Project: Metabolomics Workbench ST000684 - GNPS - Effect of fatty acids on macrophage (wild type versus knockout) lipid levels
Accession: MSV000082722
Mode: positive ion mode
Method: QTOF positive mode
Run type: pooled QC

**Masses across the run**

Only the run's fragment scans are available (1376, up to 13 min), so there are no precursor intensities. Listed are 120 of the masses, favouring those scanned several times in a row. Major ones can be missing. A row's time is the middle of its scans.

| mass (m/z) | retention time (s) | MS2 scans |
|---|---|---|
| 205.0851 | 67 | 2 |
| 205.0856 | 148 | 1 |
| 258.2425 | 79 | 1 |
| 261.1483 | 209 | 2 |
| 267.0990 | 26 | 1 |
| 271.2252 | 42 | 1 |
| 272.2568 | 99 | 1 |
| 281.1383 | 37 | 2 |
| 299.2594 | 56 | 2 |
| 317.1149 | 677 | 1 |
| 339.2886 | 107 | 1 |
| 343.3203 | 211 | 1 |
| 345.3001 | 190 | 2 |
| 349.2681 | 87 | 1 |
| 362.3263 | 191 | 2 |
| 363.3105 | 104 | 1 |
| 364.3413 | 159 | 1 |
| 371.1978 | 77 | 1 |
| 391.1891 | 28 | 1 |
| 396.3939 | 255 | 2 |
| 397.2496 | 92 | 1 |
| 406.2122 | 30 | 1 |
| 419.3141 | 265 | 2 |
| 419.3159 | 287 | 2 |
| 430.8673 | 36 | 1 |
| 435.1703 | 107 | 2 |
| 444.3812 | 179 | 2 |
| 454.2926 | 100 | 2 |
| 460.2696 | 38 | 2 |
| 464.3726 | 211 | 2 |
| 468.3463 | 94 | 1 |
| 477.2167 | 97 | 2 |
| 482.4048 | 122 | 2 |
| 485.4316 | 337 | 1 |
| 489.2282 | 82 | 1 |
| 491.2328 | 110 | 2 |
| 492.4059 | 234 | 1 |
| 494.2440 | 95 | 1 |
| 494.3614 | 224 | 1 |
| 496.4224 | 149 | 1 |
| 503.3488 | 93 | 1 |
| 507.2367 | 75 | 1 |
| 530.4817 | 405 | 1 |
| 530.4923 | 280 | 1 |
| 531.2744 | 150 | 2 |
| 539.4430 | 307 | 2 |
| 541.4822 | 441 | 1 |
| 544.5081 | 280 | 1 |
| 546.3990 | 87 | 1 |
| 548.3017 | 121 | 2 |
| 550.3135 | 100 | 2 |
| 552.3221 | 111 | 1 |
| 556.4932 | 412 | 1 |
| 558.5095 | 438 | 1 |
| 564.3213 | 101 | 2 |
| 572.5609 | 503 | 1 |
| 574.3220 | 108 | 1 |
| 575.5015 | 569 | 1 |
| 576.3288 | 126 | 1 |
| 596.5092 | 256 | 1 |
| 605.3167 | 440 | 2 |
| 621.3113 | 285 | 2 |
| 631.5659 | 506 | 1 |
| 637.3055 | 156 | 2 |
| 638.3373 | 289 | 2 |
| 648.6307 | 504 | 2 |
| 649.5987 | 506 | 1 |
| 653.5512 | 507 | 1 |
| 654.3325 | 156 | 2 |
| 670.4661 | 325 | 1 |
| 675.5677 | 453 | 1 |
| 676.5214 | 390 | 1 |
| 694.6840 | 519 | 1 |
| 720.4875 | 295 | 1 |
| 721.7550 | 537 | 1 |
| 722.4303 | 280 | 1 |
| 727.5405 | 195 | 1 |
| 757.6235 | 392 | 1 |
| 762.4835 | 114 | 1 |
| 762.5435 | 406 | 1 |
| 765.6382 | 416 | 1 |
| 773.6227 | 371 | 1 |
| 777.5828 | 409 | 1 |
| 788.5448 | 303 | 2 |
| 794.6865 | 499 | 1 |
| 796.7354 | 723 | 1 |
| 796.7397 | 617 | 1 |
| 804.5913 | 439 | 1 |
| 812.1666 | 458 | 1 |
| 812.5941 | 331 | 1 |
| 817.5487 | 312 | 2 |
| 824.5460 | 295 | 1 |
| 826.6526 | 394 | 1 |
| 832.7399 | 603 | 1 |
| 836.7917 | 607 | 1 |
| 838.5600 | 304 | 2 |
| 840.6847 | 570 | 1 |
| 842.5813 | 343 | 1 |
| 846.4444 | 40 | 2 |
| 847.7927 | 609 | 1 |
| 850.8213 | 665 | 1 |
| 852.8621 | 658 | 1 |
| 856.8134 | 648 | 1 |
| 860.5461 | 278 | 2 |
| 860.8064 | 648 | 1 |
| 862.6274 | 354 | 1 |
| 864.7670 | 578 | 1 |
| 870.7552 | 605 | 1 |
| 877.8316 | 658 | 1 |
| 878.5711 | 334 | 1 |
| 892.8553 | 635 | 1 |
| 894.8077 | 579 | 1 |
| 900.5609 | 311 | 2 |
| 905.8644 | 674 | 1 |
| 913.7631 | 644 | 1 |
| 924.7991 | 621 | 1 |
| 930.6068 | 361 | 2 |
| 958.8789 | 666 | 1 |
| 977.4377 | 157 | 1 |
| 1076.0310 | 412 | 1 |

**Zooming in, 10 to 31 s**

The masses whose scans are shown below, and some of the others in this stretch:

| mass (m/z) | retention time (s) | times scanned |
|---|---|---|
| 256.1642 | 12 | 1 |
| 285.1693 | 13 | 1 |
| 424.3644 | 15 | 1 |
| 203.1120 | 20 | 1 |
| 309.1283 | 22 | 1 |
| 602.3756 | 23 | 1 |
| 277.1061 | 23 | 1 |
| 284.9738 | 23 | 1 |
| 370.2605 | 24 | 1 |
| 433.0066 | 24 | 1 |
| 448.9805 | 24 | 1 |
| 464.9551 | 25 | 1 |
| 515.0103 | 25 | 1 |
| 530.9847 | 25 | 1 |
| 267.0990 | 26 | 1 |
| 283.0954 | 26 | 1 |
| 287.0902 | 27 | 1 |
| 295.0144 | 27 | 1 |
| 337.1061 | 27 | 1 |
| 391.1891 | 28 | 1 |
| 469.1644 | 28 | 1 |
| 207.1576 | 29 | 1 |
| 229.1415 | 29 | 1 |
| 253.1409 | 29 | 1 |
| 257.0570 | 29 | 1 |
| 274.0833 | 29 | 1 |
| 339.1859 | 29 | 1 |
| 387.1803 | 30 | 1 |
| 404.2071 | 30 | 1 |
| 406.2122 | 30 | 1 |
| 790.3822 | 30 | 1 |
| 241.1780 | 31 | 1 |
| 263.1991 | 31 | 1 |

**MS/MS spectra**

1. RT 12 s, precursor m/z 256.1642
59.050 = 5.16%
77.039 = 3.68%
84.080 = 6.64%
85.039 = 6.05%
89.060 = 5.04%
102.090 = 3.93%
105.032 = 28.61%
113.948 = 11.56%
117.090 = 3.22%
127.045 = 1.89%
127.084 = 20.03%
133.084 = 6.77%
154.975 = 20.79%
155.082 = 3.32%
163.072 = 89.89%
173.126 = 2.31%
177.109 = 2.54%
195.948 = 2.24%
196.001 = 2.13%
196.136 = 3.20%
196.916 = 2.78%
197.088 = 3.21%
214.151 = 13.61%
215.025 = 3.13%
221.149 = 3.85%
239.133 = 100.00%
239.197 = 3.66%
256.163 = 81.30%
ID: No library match. Formula: undetermined. Low-mass fragments fit 89.060 C4H9O2+, 85.039 C3H5N2O+, 84.080 C5H10N+, 59.050 C3H7O+.

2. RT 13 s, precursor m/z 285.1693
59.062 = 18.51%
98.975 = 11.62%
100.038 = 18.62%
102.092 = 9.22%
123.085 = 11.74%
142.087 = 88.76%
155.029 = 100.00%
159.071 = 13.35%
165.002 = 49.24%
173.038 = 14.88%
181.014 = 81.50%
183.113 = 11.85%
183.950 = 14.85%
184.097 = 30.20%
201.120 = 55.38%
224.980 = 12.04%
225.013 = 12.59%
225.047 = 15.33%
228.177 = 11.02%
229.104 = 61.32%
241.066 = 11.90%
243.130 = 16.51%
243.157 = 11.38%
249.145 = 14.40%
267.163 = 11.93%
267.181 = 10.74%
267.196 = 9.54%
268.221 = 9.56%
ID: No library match. Formula: undetermined. Mass differences fit C2H2O to 243.157.

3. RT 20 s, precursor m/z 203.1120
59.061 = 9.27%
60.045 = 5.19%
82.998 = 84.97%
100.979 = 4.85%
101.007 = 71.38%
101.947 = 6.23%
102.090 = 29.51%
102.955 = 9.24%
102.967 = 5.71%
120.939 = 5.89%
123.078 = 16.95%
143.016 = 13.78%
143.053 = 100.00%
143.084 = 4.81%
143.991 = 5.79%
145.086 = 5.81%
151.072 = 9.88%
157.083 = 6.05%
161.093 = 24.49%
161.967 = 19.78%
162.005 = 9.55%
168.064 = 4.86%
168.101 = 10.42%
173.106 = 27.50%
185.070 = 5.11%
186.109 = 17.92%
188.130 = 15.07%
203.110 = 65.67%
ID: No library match. Formula: undetermined. Low-mass fragments fit 60.045 C2H6NO+, 59.061 C2H7N2+.

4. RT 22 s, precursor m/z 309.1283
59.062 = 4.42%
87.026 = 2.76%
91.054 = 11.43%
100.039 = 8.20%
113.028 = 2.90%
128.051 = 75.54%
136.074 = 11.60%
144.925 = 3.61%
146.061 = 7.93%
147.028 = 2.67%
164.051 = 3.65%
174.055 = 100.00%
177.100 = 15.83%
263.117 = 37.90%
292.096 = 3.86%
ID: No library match. Formula: undetermined. Low-mass fragments fit 100.039 C4H6NO2+, 91.054 C7H7+.

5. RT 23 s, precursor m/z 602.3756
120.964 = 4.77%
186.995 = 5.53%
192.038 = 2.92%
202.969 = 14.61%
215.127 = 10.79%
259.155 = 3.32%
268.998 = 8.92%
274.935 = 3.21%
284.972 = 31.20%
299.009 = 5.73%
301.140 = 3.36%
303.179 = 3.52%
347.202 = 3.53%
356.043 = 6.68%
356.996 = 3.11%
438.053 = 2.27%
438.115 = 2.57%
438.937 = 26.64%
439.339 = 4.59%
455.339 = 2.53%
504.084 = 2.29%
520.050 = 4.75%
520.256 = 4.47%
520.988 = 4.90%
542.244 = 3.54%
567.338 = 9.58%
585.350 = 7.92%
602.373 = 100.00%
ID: The ion is C27H56NO13+. A better scan would help confirm this.

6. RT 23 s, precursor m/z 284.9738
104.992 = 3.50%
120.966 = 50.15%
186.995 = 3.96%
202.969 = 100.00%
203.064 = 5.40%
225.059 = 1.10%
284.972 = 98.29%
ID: Reads as inorganic or metal-containing ion. Confidence 0.80.

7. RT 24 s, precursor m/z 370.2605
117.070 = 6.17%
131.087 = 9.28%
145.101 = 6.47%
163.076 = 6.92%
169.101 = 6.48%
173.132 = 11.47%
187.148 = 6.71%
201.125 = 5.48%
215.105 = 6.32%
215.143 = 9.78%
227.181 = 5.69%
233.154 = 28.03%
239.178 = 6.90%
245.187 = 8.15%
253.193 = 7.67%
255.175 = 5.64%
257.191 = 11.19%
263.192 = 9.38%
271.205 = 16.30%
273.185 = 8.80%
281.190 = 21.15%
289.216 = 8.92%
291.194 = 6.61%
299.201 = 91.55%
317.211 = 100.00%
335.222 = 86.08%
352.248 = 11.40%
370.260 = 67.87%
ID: Likely formula C20H32O5 ([M+NH4]+, ion C20H36NO5+). Confidence 0.94. Class: Fatty Acyls.
Peak formulas, by exact mass: 117.070 C9H9+ | 145.101 C11H13+ | 163.076 C10H11O2+ | 169.101 C13H13+ | 173.132 C13H17+ | 187.148 C14H19+ | 239.178 C18H23+ | 255.175 C18H23O+ | 271.205 C19H27O+ | 273.185 C18H25O2+ | 281.190 C20H25O+ | 289.216 C19H29O2+ | 291.194 C18H27O3+ | 299.201 C20H27O2+ | 317.211 C20H29O3+ (loss of 2 H2O + NH3) | 335.222 C20H31O4+ (loss of H2O + NH3) | 352.248 C20H34NO4+ (loss of H2O) | 370.260 C20H36NO5+ precursor

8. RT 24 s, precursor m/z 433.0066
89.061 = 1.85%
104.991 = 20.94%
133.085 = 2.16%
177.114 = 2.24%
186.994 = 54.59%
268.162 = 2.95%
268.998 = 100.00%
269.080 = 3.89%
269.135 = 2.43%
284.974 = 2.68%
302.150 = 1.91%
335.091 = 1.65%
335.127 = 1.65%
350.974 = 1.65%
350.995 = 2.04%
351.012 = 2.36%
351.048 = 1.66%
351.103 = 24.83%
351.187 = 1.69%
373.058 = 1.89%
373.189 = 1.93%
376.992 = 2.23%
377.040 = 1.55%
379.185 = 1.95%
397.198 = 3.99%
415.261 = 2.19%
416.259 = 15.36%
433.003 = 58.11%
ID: Reads as salt cluster ion (C10H15O10Na6+). Confidence 0.83.

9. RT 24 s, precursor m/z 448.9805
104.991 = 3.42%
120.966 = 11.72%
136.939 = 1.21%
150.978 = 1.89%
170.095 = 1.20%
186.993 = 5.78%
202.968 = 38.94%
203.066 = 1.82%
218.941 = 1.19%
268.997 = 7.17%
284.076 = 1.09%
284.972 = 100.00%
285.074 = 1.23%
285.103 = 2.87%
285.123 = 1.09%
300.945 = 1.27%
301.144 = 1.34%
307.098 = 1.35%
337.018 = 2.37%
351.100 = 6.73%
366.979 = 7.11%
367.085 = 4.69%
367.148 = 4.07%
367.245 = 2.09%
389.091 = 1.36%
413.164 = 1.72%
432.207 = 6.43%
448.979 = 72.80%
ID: Reads as inorganic or metal-containing ion. Confidence 0.80.

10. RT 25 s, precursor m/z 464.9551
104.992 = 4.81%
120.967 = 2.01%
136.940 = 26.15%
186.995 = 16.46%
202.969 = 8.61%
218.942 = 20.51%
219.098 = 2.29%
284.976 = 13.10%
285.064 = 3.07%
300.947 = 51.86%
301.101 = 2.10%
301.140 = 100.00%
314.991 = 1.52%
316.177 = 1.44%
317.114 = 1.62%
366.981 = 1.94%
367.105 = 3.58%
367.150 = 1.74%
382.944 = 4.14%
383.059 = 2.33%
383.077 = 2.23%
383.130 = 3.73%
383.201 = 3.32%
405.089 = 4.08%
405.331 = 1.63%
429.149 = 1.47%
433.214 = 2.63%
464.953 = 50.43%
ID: Reads as inorganic or metal-containing ion. Confidence 0.80.

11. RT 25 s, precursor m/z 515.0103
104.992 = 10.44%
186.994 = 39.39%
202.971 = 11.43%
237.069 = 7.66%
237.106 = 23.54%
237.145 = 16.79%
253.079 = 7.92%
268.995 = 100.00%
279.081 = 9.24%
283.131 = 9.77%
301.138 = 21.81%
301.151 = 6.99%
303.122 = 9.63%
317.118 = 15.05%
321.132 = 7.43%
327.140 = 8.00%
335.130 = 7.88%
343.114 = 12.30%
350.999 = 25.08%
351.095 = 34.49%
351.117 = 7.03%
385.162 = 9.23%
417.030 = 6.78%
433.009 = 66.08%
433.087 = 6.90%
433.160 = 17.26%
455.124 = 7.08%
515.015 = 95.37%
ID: Reads as salt cluster ion (C12H18O12Na7+). A better scan would help confirm this. Confidence 0.86.

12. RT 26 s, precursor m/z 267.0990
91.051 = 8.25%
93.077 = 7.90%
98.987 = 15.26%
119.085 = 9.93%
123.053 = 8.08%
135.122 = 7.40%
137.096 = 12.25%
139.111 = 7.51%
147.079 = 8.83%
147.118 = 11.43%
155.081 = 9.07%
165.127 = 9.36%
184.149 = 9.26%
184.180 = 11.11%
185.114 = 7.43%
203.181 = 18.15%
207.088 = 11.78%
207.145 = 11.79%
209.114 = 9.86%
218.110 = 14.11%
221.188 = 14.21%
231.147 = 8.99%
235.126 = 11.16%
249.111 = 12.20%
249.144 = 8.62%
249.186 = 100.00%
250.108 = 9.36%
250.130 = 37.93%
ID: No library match. Formula: undetermined. Low-mass fragments fit 119.085 C9H11+.

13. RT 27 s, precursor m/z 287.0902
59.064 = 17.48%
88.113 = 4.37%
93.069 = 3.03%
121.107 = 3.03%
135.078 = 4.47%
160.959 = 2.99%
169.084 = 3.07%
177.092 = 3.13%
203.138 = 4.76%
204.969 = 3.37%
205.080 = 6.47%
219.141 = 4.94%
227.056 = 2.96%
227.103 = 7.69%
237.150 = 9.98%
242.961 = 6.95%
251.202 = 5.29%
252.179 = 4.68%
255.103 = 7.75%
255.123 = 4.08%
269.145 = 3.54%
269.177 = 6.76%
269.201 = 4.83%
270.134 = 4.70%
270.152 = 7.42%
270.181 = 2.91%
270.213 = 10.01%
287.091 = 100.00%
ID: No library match. Formula: undetermined. Low-mass fragments fit 93.069 C7H9+.

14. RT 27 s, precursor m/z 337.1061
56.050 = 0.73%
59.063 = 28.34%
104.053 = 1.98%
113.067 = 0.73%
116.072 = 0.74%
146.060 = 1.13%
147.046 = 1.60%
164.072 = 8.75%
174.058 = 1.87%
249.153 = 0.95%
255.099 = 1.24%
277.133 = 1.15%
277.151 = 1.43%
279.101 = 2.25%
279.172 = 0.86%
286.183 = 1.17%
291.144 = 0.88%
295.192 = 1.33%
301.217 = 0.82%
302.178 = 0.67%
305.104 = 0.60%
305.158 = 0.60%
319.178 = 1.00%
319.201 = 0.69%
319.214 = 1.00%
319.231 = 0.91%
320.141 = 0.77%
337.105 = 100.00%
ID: Ion formula probably C18H18NaO5+. Another ion of the same compound would help confirm this.

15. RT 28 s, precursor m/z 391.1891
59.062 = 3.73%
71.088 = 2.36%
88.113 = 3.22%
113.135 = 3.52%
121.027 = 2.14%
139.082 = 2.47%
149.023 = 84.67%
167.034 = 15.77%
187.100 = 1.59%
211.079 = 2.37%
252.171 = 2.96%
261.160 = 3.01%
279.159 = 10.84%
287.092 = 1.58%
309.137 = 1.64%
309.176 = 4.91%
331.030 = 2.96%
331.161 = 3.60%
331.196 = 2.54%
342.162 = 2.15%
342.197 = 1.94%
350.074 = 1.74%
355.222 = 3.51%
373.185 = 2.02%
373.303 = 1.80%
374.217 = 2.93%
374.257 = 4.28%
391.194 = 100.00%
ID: Appears at about the same time as scan 7, and together they fit one molecule, C20H32O5, as [M+NH4]+ there and [M+K]+ here. Without that clue: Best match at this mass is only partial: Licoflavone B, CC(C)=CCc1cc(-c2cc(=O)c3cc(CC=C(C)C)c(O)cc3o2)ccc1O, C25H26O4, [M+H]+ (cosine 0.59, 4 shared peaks). Formula: undetermined.

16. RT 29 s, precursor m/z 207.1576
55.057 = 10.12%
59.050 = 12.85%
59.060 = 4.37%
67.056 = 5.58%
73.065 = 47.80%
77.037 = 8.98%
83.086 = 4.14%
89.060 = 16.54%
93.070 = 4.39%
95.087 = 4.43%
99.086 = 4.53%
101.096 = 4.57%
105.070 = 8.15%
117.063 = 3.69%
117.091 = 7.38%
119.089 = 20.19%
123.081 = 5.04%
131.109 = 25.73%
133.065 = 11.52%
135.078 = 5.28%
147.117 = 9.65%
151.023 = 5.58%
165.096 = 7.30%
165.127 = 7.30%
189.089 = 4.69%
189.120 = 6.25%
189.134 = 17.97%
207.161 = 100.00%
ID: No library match. Formula: undetermined. Low-mass fragments fit 117.091 C6H13O2+, 101.096 C6H13O+, 59.060 C2H7N2+.

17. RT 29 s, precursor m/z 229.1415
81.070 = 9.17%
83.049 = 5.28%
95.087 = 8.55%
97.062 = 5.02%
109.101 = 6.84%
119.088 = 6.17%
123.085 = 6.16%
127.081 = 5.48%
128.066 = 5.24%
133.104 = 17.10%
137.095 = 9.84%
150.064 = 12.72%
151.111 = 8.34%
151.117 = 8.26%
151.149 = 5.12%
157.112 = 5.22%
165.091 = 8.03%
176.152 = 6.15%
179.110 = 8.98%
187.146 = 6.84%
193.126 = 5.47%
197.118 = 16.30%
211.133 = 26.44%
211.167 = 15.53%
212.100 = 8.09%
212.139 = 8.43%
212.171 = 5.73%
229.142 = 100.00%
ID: Ion formula probably C10H22NaO4+. Another ion of the same compound would help confirm this.

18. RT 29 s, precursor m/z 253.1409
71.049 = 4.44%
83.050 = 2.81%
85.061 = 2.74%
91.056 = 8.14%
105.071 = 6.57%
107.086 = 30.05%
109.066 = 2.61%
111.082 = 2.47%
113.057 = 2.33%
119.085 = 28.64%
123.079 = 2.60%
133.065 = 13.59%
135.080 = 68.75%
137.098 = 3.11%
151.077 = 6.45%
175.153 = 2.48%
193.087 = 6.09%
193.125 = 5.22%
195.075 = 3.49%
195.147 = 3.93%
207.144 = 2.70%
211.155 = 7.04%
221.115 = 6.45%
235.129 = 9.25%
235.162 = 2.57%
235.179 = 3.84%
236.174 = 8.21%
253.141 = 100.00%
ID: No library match. Formula: undetermined. Mass differences fit H2O to 235.129. Low-mass fragments fit 119.085 C9H11+.

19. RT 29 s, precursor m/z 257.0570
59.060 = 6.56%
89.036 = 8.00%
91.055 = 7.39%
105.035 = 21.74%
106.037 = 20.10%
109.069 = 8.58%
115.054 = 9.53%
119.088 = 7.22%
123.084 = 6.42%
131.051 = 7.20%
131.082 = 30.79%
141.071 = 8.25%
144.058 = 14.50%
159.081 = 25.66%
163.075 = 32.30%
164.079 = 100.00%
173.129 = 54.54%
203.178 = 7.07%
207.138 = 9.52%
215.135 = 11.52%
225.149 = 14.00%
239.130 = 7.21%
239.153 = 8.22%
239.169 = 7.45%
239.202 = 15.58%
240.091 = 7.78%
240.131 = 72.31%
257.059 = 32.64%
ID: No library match. Formula: undetermined. Low-mass fragments fit 115.054 C9H7+, 91.055 C7H7+, 59.060 C2H7N2+.

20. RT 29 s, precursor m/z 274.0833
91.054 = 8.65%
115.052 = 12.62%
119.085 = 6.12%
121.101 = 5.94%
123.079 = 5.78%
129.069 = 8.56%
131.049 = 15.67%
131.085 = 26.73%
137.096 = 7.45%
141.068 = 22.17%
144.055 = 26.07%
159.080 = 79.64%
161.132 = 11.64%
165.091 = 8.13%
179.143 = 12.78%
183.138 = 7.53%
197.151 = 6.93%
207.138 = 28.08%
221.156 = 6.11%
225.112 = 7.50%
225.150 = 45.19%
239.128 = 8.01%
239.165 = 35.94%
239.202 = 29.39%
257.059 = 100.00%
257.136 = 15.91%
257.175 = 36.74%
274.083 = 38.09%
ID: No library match. Formula: undetermined. Low-mass fragments fit 144.055 C8H6N3+, 137.096 C9H13O+, 131.085 C10H11+, 121.101 C9H13+, 119.085 C9H11+, 91.054 C7H7+.

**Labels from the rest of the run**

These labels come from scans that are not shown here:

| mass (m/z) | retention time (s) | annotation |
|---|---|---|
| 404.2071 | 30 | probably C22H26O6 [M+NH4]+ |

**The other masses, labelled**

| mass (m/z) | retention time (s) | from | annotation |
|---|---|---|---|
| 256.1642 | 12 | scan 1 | not assigned |
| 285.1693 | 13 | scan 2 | not assigned |
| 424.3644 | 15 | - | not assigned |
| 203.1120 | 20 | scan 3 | not assigned |
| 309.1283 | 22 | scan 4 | not assigned |
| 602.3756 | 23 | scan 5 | probably C27H56NO13+ |
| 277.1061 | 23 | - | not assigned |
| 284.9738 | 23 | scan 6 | probably an inorganic or metal-containing ion |
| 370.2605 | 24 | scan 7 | probably C20H32O5 [M+NH4]+ |
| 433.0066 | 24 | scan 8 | probably a salt cluster ion |
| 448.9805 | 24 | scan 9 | probably an inorganic or metal-containing ion |
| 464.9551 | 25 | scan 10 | probably an inorganic or metal-containing ion |
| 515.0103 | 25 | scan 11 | probably a salt cluster ion |
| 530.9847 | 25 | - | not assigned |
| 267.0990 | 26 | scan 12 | not assigned |
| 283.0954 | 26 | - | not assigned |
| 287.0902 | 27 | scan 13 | not assigned |
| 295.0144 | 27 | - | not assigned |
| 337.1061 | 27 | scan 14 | tentatively C18H18NaO5+ |
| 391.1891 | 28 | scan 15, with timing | probably [M+K]+ of the molecule that gives 370.2605 (C20H32O5) |
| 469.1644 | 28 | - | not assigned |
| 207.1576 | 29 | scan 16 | not assigned |
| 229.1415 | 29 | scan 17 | tentatively C10H22NaO4+ |
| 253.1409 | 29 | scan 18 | not assigned |
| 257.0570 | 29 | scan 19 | not assigned |
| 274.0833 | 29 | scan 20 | not assigned |
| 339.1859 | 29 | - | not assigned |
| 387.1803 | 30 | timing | probably [M+H]+ of the molecule that gives 404.2071 (C22H26O6) |
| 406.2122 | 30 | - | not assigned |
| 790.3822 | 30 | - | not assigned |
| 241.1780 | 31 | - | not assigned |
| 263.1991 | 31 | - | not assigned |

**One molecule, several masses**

- At 24 s, 2 masses probably come from one molecule, C20H32O5: 370.2605 [M+NH4]+ and 391.1891 [M+K]+.
- At 30 s, 2 masses probably come from one molecule, C22H26O6: 404.2071 [M+NH4]+ and 387.1803 [M+H]+.